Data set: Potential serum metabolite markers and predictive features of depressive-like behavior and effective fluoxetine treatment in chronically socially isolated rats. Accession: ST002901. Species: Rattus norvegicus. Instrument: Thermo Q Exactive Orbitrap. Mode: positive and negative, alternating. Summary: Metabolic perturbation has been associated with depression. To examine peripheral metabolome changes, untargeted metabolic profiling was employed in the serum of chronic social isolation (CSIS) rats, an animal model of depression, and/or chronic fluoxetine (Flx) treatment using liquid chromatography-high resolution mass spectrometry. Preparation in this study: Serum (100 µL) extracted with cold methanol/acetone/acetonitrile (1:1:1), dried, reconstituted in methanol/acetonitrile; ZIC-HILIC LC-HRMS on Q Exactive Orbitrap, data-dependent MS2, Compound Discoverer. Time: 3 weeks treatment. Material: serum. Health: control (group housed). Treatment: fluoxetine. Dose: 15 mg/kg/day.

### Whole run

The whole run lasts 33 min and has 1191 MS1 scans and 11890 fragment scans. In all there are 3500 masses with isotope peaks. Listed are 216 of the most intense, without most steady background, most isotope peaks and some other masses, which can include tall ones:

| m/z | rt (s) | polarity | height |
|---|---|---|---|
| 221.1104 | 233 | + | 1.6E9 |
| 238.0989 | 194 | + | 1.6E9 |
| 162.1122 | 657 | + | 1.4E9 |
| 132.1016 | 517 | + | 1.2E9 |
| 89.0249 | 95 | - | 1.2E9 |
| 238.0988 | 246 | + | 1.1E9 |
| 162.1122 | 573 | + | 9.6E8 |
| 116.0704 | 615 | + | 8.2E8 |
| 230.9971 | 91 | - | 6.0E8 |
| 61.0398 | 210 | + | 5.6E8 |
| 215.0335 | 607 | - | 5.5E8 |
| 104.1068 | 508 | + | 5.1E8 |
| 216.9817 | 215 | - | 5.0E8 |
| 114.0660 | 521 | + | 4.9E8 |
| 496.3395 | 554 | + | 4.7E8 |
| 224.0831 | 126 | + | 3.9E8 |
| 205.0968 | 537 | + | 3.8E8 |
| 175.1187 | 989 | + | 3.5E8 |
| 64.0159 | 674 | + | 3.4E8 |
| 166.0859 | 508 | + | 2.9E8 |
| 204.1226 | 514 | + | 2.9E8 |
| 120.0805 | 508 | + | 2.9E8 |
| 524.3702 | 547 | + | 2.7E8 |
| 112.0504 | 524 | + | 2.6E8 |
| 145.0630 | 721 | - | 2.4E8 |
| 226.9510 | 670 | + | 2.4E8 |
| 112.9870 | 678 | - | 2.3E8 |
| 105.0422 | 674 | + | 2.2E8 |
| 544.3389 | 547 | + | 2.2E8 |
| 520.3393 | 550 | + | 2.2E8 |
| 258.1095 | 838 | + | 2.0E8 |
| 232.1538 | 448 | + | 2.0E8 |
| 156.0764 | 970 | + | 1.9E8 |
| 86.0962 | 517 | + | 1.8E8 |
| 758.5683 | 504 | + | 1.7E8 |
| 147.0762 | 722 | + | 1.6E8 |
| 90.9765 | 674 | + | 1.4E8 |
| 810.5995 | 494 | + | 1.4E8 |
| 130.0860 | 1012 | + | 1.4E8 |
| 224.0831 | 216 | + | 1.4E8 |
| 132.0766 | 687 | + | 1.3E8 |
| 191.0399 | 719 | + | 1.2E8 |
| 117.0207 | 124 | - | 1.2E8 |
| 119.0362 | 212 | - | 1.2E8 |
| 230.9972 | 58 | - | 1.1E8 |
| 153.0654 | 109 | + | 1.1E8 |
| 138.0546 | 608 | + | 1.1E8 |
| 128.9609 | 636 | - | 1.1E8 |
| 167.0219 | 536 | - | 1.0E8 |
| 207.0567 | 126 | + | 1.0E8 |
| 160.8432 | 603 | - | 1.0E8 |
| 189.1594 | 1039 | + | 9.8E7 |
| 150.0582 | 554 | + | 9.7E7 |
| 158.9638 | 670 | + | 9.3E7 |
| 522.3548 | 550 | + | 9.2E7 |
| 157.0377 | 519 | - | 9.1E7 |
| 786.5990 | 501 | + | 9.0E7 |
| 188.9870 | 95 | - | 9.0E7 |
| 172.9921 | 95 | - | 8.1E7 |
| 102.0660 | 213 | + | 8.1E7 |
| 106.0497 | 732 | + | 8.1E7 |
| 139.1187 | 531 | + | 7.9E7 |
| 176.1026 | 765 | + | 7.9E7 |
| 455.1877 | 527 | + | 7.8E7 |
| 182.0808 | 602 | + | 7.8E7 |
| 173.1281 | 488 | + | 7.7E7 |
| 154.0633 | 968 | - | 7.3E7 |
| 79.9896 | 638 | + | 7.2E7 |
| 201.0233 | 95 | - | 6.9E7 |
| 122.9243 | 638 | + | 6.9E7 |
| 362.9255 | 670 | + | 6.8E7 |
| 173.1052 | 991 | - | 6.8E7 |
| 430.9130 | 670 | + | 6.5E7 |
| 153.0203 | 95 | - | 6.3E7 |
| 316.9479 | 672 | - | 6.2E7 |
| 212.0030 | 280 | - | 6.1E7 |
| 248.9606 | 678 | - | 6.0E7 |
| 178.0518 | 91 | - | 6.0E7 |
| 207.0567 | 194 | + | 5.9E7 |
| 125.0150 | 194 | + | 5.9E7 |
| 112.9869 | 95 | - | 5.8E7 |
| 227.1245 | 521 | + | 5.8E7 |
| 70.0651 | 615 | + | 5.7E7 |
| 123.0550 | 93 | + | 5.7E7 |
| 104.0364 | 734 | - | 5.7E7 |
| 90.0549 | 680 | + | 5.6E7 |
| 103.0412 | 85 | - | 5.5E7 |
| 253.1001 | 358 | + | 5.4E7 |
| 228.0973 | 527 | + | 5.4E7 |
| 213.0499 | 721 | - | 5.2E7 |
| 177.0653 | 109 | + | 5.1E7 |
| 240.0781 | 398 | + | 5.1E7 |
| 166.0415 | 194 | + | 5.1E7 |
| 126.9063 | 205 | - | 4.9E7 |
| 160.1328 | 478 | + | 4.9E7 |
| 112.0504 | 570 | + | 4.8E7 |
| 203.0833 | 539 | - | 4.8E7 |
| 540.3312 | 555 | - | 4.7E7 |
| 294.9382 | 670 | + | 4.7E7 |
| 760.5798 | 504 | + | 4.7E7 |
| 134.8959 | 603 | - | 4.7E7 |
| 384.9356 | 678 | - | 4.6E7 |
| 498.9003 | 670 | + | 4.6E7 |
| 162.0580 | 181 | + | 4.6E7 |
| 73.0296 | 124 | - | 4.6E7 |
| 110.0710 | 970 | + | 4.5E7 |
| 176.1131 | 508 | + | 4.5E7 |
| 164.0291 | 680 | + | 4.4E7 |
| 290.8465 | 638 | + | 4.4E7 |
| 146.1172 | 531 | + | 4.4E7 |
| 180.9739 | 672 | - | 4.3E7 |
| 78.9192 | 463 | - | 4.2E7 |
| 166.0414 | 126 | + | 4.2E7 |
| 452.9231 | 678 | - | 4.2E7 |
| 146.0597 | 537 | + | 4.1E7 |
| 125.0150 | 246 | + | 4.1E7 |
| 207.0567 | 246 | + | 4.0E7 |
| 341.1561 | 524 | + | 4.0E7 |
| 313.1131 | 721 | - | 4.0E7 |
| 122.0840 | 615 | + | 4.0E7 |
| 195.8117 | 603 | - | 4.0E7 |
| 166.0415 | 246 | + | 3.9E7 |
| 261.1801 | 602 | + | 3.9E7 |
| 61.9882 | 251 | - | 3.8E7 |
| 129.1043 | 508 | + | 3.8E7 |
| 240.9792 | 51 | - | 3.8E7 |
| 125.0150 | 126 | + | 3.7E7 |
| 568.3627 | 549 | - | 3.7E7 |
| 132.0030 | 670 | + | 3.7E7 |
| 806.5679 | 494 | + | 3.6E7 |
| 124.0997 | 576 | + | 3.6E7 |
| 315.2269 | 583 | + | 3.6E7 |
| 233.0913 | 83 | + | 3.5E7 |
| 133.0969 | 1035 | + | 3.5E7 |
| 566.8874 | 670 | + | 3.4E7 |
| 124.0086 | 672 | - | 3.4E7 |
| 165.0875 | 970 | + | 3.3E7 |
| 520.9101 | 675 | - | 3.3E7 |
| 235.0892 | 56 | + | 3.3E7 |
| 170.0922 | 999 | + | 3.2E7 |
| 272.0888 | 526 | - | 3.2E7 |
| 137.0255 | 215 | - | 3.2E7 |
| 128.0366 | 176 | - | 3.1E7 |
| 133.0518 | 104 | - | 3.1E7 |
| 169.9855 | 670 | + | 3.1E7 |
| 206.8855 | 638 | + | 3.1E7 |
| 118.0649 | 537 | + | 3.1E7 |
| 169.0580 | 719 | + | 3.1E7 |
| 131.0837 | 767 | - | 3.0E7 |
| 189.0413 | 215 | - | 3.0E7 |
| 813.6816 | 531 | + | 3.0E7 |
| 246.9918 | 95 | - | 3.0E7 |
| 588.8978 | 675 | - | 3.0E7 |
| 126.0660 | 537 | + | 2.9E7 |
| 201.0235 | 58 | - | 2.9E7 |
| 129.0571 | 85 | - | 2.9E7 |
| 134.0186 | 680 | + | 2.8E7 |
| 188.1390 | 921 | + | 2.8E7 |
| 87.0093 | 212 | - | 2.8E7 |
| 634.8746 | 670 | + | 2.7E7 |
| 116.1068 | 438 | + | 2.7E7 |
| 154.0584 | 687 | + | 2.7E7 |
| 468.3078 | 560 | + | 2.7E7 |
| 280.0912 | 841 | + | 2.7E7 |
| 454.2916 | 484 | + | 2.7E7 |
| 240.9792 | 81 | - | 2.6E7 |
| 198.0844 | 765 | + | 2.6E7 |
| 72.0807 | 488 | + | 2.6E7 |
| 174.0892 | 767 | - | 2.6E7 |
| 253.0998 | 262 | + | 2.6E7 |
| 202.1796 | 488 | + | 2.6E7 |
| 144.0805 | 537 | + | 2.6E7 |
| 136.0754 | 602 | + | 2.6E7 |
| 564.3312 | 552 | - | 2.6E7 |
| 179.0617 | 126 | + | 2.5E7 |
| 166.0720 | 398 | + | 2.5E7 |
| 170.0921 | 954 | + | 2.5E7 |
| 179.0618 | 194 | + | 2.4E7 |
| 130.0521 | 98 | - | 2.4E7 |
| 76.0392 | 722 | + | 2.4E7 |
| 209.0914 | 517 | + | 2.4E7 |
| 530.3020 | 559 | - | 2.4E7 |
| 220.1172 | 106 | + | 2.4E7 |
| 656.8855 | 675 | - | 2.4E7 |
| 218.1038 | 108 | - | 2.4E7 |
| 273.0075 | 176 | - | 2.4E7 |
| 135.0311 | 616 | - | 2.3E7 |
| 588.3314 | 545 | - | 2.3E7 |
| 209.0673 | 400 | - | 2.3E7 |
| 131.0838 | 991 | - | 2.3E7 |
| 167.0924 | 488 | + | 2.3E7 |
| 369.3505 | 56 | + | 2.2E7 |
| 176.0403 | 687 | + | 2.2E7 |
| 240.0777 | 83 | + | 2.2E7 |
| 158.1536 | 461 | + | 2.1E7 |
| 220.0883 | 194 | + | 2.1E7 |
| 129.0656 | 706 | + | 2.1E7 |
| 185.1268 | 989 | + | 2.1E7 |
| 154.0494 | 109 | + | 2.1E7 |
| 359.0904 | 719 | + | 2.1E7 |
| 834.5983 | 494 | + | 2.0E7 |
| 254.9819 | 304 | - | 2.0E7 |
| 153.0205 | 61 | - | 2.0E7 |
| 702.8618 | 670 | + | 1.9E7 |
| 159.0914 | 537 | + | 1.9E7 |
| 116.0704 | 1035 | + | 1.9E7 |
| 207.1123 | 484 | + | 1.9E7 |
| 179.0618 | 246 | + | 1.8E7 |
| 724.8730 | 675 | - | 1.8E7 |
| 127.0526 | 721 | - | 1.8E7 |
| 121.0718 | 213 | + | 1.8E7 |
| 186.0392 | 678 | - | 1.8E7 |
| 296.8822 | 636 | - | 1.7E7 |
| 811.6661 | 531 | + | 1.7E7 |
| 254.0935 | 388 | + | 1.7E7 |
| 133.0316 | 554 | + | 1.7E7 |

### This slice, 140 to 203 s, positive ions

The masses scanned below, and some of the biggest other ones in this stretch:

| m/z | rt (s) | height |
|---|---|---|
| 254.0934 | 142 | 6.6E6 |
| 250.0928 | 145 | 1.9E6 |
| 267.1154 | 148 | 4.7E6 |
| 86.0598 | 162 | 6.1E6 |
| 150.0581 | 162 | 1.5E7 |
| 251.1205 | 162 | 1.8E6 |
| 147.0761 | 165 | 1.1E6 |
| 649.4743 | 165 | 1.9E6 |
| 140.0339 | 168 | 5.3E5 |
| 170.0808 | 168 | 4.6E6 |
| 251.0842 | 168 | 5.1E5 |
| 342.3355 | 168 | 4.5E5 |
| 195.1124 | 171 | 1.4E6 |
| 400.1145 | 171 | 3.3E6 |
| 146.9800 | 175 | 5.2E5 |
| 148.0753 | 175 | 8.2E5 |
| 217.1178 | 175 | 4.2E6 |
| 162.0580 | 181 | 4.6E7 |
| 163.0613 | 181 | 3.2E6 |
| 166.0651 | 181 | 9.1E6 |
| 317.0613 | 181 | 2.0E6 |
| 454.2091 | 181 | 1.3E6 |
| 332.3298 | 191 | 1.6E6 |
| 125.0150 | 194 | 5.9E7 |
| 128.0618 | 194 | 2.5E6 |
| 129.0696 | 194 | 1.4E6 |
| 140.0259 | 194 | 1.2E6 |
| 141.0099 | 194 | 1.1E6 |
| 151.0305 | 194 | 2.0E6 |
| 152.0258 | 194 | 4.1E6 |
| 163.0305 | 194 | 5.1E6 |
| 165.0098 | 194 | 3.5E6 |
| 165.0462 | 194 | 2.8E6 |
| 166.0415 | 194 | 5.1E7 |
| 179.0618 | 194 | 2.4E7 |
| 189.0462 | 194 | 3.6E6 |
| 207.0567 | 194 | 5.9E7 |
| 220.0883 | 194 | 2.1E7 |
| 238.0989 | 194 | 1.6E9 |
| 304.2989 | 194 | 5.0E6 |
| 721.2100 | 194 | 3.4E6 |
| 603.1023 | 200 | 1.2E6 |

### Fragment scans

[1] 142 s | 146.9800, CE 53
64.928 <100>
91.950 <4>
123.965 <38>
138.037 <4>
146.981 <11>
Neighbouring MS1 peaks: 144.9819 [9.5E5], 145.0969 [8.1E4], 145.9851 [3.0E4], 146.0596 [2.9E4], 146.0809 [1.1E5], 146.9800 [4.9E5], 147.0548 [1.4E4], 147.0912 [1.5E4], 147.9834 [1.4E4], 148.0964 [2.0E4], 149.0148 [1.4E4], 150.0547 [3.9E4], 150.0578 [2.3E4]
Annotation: Likely inorganic or metal-containing ion.

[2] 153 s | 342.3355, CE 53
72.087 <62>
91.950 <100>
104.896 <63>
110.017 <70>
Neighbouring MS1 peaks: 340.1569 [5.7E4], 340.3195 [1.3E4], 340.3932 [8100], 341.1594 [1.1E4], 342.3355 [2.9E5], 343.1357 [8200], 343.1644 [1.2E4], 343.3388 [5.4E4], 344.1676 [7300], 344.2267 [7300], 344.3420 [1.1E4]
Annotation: Ion formula C21H44NO2+; adduct and structure open. A better scan would help confirm this. Much of the strong signal is not assigned to this ion.

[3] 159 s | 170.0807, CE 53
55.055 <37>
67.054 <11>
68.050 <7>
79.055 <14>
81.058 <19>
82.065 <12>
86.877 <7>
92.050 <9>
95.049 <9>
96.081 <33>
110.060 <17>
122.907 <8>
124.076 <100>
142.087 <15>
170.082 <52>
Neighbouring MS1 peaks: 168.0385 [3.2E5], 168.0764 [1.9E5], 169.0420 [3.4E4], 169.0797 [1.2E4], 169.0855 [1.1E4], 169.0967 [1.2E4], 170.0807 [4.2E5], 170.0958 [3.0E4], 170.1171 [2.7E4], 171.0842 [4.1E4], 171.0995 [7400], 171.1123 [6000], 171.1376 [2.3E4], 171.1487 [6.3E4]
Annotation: Ion formula C8H12NO3+; adduct and structure open.
Peak assignments: m/z 55.055 C4H7+; m/z 67.054 C5H7+; m/z 68.050 C4H6N+; m/z 79.055 C6H7+; m/z 82.065 C5H8N+; m/z 92.050 C6H6N+; m/z 95.049 C6H7O+; m/z 96.081 C6H10N+; m/z 110.060 C6H8NO+; m/z 124.076 C7H10NO+; m/z 142.087 C7H12NO2+; m/z 170.082 C8H12NO3+ precursor

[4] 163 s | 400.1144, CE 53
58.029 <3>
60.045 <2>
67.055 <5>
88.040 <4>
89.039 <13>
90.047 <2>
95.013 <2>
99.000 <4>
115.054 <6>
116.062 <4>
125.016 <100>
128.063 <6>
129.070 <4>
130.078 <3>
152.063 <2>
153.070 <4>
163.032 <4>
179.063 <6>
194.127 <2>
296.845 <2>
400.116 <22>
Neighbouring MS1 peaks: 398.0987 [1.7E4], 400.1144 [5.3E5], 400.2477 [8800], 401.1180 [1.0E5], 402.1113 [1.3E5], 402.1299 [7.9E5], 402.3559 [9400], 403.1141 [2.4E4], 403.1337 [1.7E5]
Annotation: Ranked ion formulas (unconfirmed): C18H23ClNO7+ 0.32; C17H23NO8P+ 0.17. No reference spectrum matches.

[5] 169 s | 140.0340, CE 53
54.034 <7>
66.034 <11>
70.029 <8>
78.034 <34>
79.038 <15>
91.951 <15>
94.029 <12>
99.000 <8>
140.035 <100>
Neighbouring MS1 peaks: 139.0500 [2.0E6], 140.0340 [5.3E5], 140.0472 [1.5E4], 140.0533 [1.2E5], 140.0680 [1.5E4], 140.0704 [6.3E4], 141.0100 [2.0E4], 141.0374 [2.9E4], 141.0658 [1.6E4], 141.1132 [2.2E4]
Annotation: Ion C6H6NO3+, likely [M+H]+ of C6H5NO3; structure open.
Peak assignments: m/z 54.034 C3H4N+; m/z 66.034 C4H4N+; m/z 70.029 C3H4NO+; m/z 78.034 C5H4N+; m/z 94.029 C5H4NO+; m/z 140.035 C6H6NO3+ precursor
Possible structures for C6H5NO3 [M+H]+ (probability): 4-Hydroxynicotinic acid, O=C(O)c1c[nH]ccc1=O 0.50; 5-hydroxy-4-oxo-1H-pyridine-2-carbaldehyde, O=Cc1cc(=O)c(O)c[nH]1 0.04; 3-hydroxy-4-oxo-1H-pyridine-2-carbaldehyde, O=Cc1[nH]ccc(=O)c1O 0.03; none of these 0.43

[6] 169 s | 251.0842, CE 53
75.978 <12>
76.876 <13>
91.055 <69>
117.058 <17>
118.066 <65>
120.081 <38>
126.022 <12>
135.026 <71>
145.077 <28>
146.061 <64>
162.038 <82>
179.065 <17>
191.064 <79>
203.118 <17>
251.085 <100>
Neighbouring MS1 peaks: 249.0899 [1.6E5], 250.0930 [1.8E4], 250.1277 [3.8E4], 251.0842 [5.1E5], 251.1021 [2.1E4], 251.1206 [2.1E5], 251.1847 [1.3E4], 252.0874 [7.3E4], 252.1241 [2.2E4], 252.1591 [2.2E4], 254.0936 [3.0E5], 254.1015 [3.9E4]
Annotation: Ion formula probably C12H15N2O2S+.
Peak assignments: m/z 91.055 C7H7+; m/z 117.058 C8H7N+•; m/z 118.066 C8H8N+; m/z 120.081 C8H10N+; m/z 135.026 C8H7S+; m/z 145.077 C9H9N2+; m/z 146.061 C9H8NO+; m/z 162.038 C9H8NS+; m/z 179.065 C9H11N2S+; m/z 191.064 C10H11N2S+; m/z 203.118 C12H15N2O+; m/z 251.085 C12H15N2O2S+ precursor

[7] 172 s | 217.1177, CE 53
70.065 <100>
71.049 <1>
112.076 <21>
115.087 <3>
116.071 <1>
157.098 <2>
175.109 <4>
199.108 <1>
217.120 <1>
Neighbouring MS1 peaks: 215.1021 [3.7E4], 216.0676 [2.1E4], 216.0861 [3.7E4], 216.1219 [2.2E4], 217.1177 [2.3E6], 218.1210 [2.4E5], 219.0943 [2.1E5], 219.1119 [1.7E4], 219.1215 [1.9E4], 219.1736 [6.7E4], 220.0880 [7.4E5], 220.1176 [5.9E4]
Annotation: Formula C9H16N2O4, ion [M+H]+. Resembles 2,5-Bis(acetylamino)pentanoic acid (CC(=O)NCCCC(NC(C)=O)C(=O)O) but not peak for peak; possibly an isomer. (Organic acids and derivatives / Carboxylic acids and derivatives).
Peak assignments: m/z 70.065 C4H8N+; m/z 112.076 C6H10NO+; m/z 115.087 C5H11N2O+; m/z 116.071 C5H10NO2+; m/z 157.098 C7H13N2O2+; m/z 175.109 C7H15N2O3+; m/z 199.108 C9H15N2O3+; m/z 217.120 C9H17N2O4+ precursor

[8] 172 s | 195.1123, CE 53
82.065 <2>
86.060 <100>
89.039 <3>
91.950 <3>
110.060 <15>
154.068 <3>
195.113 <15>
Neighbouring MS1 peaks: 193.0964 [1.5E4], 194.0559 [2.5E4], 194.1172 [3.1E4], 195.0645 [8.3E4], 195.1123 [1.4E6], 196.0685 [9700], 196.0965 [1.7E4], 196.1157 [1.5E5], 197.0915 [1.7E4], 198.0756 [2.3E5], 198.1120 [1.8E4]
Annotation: Ion formula C10H15N2O2+; adduct and structure open.
Peak assignments: m/z 86.060 C4H8NO+; m/z 110.060 C6H8NO+; m/z 195.113 C10H15N2O2+ precursor

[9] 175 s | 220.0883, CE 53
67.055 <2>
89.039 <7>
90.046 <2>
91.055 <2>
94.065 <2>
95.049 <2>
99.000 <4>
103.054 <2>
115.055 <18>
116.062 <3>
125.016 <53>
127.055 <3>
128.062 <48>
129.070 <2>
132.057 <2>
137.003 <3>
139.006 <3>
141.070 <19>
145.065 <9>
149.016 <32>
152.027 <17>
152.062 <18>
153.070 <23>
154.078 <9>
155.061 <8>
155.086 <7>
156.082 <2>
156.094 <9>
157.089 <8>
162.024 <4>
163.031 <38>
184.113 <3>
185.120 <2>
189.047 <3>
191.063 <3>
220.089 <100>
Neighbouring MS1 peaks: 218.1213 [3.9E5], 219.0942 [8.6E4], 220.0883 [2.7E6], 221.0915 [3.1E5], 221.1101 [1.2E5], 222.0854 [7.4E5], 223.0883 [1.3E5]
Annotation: Ion formula C13H15ClN+; adduct and structure open. Likely class: Benzene and substituted derivatives.
Peak assignments: m/z 67.055 C5H7+; m/z 89.039 C7H5+; m/z 99.000 C5H4Cl+; m/z 103.054 C8H7+; m/z 115.055 C9H7+; m/z 125.016 C7H6Cl+; m/z 127.055 C10H7+; m/z 128.062 C10H8+•; m/z 129.070 C10H9+; m/z 141.070 C11H9+; m/z 149.016 C9H6Cl+; m/z 152.027 C8H7ClN+; m/z 154.078 C12H10+•; m/z 155.086 C12H11+; m/z 156.094 C12H12+•; m/z 157.089 C11H11N+•; m/z 163.031 C10H8Cl+; m/z 184.113 C13H14N+; m/z 189.047 C12H10Cl+; m/z 191.063 C12H12Cl+; m/z 220.089 C13H15ClN+ precursor

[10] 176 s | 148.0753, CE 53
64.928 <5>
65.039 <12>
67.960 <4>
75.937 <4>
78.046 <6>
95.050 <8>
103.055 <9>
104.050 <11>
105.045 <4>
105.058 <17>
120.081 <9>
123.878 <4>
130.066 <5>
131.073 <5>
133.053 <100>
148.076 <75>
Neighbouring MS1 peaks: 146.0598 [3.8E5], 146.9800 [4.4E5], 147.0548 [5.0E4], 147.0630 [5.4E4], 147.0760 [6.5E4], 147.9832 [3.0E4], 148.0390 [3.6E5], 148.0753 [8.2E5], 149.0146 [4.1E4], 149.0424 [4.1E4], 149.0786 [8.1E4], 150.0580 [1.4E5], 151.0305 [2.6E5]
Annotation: Ion C9H10NO+, likely [M+H]+ of C9H9NO; structure open. Likely class: Indoles and derivatives.
Peak assignments: m/z 65.039 C5H5+; m/z 95.050 C6H7O+; m/z 103.055 C8H7+; m/z 104.050 C7H6N+; m/z 105.058 C7H7N+•; m/z 120.081 C8H10N+; m/z 130.066 C9H8N+; m/z 133.053 C8H7NO+•; m/z 148.076 C9H10NO+ precursor

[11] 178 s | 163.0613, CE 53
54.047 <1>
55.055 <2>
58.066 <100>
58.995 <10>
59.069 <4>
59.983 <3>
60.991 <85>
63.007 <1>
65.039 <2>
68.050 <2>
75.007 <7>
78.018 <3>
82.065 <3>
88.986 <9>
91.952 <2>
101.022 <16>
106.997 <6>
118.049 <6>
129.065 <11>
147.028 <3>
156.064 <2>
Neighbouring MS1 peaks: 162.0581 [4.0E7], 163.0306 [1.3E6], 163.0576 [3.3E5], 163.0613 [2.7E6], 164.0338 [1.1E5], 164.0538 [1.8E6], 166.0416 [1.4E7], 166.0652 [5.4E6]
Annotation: Ion formula C6H12NO2S+; adduct and structure open. The selected precursor is its M+1 isotope peak.

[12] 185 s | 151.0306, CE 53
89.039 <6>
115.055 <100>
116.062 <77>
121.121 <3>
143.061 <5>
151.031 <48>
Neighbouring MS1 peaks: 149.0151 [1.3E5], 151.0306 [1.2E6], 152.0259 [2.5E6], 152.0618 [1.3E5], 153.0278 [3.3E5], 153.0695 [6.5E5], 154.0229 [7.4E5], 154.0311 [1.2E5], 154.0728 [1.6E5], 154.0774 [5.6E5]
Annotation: Ion formula C9H8Cl+; adduct and structure open.
Peak assignments: m/z 89.039 C7H5+; m/z 115.055 C9H7+; m/z 116.062 C9H8+•; m/z 151.031 C9H8Cl+ precursor

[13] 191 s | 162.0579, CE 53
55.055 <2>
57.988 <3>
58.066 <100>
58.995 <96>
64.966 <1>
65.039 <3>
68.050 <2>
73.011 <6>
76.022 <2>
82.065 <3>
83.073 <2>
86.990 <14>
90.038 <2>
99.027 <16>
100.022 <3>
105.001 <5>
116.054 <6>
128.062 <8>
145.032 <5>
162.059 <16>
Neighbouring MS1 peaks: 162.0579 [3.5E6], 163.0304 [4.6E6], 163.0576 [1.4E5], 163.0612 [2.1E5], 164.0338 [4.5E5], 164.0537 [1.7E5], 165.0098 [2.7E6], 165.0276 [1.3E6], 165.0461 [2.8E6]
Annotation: Ion C6H12NO2S+, likely [M+H]+ of C6H11NO2S; structure open. Likely class: Carboxylic acids and derivatives.
Peak assignments: m/z 58.066 C3H8N+; m/z 58.995 C2H3S+; m/z 73.011 C3H5S+; m/z 86.990 C3H3OS+; m/z 99.027 C5H7S+; m/z 105.001 C3H5O2S+; m/z 116.054 C5H10NS+; m/z 145.032 C6H9O2S+; m/z 162.059 C6H12NO2S+ precursor
Possible structures for C6H11NO2S [M+H]+ (probability): CC1(C)NC(C(=O)O)CS1 0.29; 2-ethyl-1,3-thiazolidine-4-carboxylic acid, CCC1NC(C(=O)O)CS1 0.24; 6-methylthiomorpholine-3-carboxylic acid, CC1CNC(C(=O)O)CS1 0.04; none of these 0.43

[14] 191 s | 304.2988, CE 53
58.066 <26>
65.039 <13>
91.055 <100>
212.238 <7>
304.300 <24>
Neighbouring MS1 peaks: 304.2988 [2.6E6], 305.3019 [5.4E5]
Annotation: Benzododecinium, CCCCCCCCCCCC[N+](C)(C)Cc1ccccc1 or a close isomer (C21H38N, [M]+). Likely class: Benzene and substituted derivatives.
Peak assignments: m/z 58.066 C3H8N+; m/z 65.039 C5H5+; m/z 91.055 C7H7+; m/z 212.238 C14H30N+; m/z 304.300 C21H38N+ precursor

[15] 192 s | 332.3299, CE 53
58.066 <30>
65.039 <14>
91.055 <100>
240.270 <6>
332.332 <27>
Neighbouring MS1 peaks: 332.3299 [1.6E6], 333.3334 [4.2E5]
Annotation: Benzyl-dimethyl-tetradecylammonium, CCCCCCCCCCCCCC[N+](C)(C)Cc1ccccc1 or a close isomer (C23H42N, [M]+). Likely class: Benzene and substituted derivatives.
Peak assignments: m/z 58.066 C3H8N+; m/z 65.039 C5H5+; m/z 91.055 C7H7+; m/z 240.270 C16H34N+; m/z 332.332 C23H42N+ precursor
Possible structures for C23H42N [M]+ (probability): Benzyl-dimethyl-tetradecylammonium, CCCCCCCCCCCCCC[N+](C)(C)Cc1ccccc1 0.48; none of these 0.52

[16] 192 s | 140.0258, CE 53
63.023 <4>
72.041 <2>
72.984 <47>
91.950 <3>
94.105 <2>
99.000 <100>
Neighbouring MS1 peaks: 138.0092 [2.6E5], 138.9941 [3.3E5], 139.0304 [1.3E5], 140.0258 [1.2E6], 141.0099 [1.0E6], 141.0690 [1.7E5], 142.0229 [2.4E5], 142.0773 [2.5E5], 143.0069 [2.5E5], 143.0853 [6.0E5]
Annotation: Ion formula probably C7H7ClN+.
Peak assignments: m/z 63.023 C5H3+; m/z 72.984 C3H2Cl+; m/z 99.000 C5H4Cl+

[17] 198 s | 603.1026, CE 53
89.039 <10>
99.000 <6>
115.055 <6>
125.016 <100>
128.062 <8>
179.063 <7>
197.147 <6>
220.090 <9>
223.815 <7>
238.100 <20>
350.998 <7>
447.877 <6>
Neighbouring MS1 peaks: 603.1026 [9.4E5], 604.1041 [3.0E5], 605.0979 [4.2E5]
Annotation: Formula: undetermined. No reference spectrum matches.

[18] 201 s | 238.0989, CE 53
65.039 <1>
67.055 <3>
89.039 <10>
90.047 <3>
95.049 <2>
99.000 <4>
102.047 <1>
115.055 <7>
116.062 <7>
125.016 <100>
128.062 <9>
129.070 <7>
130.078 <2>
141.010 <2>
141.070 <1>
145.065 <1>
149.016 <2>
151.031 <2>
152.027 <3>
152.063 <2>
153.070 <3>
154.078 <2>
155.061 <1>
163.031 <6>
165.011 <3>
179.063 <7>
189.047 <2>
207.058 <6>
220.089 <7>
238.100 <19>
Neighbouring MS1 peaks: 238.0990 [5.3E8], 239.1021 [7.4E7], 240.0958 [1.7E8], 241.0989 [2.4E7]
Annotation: [M+H]+, C13H16ClNO, CNC1(c2ccccc2Cl)CCCCC1=O, Ketamine [level 2]. Class: Benzenoids > Benzene and substituted derivatives.
Peak assignments: m/z 67.055 C5H7+; m/z 89.039 C7H5+; m/z 99.000 C5H4Cl+; m/z 115.055 C9H7+; m/z 125.016 C7H6Cl+ chlorobenzyl; m/z 129.070 C10H9+; m/z 141.010 C7H6ClO+; m/z 141.070 C11H9+; m/z 149.016 C9H6Cl+; m/z 151.031 C9H8Cl+; m/z 152.027 C8H7ClN+; m/z 163.031 C10H8Cl+; m/z 165.011 C9H6ClO+; m/z 238.100 C13H17ClNO+ precursor

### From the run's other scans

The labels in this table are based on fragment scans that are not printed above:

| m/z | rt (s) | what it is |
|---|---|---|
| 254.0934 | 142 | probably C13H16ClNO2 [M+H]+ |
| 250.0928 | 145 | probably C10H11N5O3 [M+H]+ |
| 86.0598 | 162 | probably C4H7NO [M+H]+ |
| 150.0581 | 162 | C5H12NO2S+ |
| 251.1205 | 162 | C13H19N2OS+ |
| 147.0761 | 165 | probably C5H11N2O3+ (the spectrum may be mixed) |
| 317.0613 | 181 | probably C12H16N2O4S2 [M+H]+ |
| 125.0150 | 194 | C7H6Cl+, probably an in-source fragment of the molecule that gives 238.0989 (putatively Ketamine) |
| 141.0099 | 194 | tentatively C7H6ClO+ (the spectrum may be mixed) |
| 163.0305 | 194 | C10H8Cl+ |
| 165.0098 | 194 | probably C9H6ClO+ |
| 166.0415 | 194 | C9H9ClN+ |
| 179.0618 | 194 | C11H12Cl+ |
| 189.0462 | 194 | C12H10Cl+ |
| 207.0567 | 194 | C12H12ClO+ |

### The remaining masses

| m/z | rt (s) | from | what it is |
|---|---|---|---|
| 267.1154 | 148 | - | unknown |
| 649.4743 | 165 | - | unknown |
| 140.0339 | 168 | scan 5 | probably C6H5NO3 [M+H]+ |
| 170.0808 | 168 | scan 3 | C8H12NO3+ |
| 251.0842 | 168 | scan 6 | tentatively C12H15N2O2S+ |
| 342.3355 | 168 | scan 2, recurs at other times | probably C21H44NO2+ (the spectrum may be mixed) (perhaps background, or a peak's tail) |
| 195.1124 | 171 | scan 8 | C10H15N2O2+ |
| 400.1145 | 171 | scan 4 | unknown |
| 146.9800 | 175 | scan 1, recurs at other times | probably an inorganic or metal-containing ion (perhaps background, or a peak's tail) |
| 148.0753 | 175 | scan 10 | probably C9H9NO [M+H]+ |
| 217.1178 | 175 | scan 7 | tentatively 2,5-Bis(acetylamino)pentanoic acid or an isomer, C9H16N2O4 [M+H]+ |
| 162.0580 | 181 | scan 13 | probably C6H11NO2S [M+H]+ |
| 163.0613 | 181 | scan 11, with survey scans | probably an isotope peak of 162.0580 |
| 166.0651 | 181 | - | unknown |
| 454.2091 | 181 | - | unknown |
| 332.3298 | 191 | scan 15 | Benzyl-dimethyl-tetradecylammonium or an isomer, C23H42N [M]+, usually a lab contaminant |
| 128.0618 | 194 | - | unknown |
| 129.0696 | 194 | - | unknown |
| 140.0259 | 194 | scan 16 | tentatively C7H7ClN+ |
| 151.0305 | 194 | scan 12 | C9H8Cl+ |
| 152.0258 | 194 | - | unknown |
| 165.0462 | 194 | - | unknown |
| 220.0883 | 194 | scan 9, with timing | probably [M+H-H2O]+ of the molecule that gives 238.0989 (putatively Ketamine) |
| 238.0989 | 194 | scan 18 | putatively Ketamine, C13H16ClNO [M+H]+ |
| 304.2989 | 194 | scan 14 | Benzododecinium or an isomer, C21H38N [M]+, usually a lab contaminant |
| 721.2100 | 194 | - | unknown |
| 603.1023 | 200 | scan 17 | unknown |

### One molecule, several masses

- At 194 s, 3 masses probably come from one molecule, putatively Ketamine (C13H16ClNO): 238.0989 [M+H]+, 220.0883 [M+H-H2O]+ and 125.0150 fragment.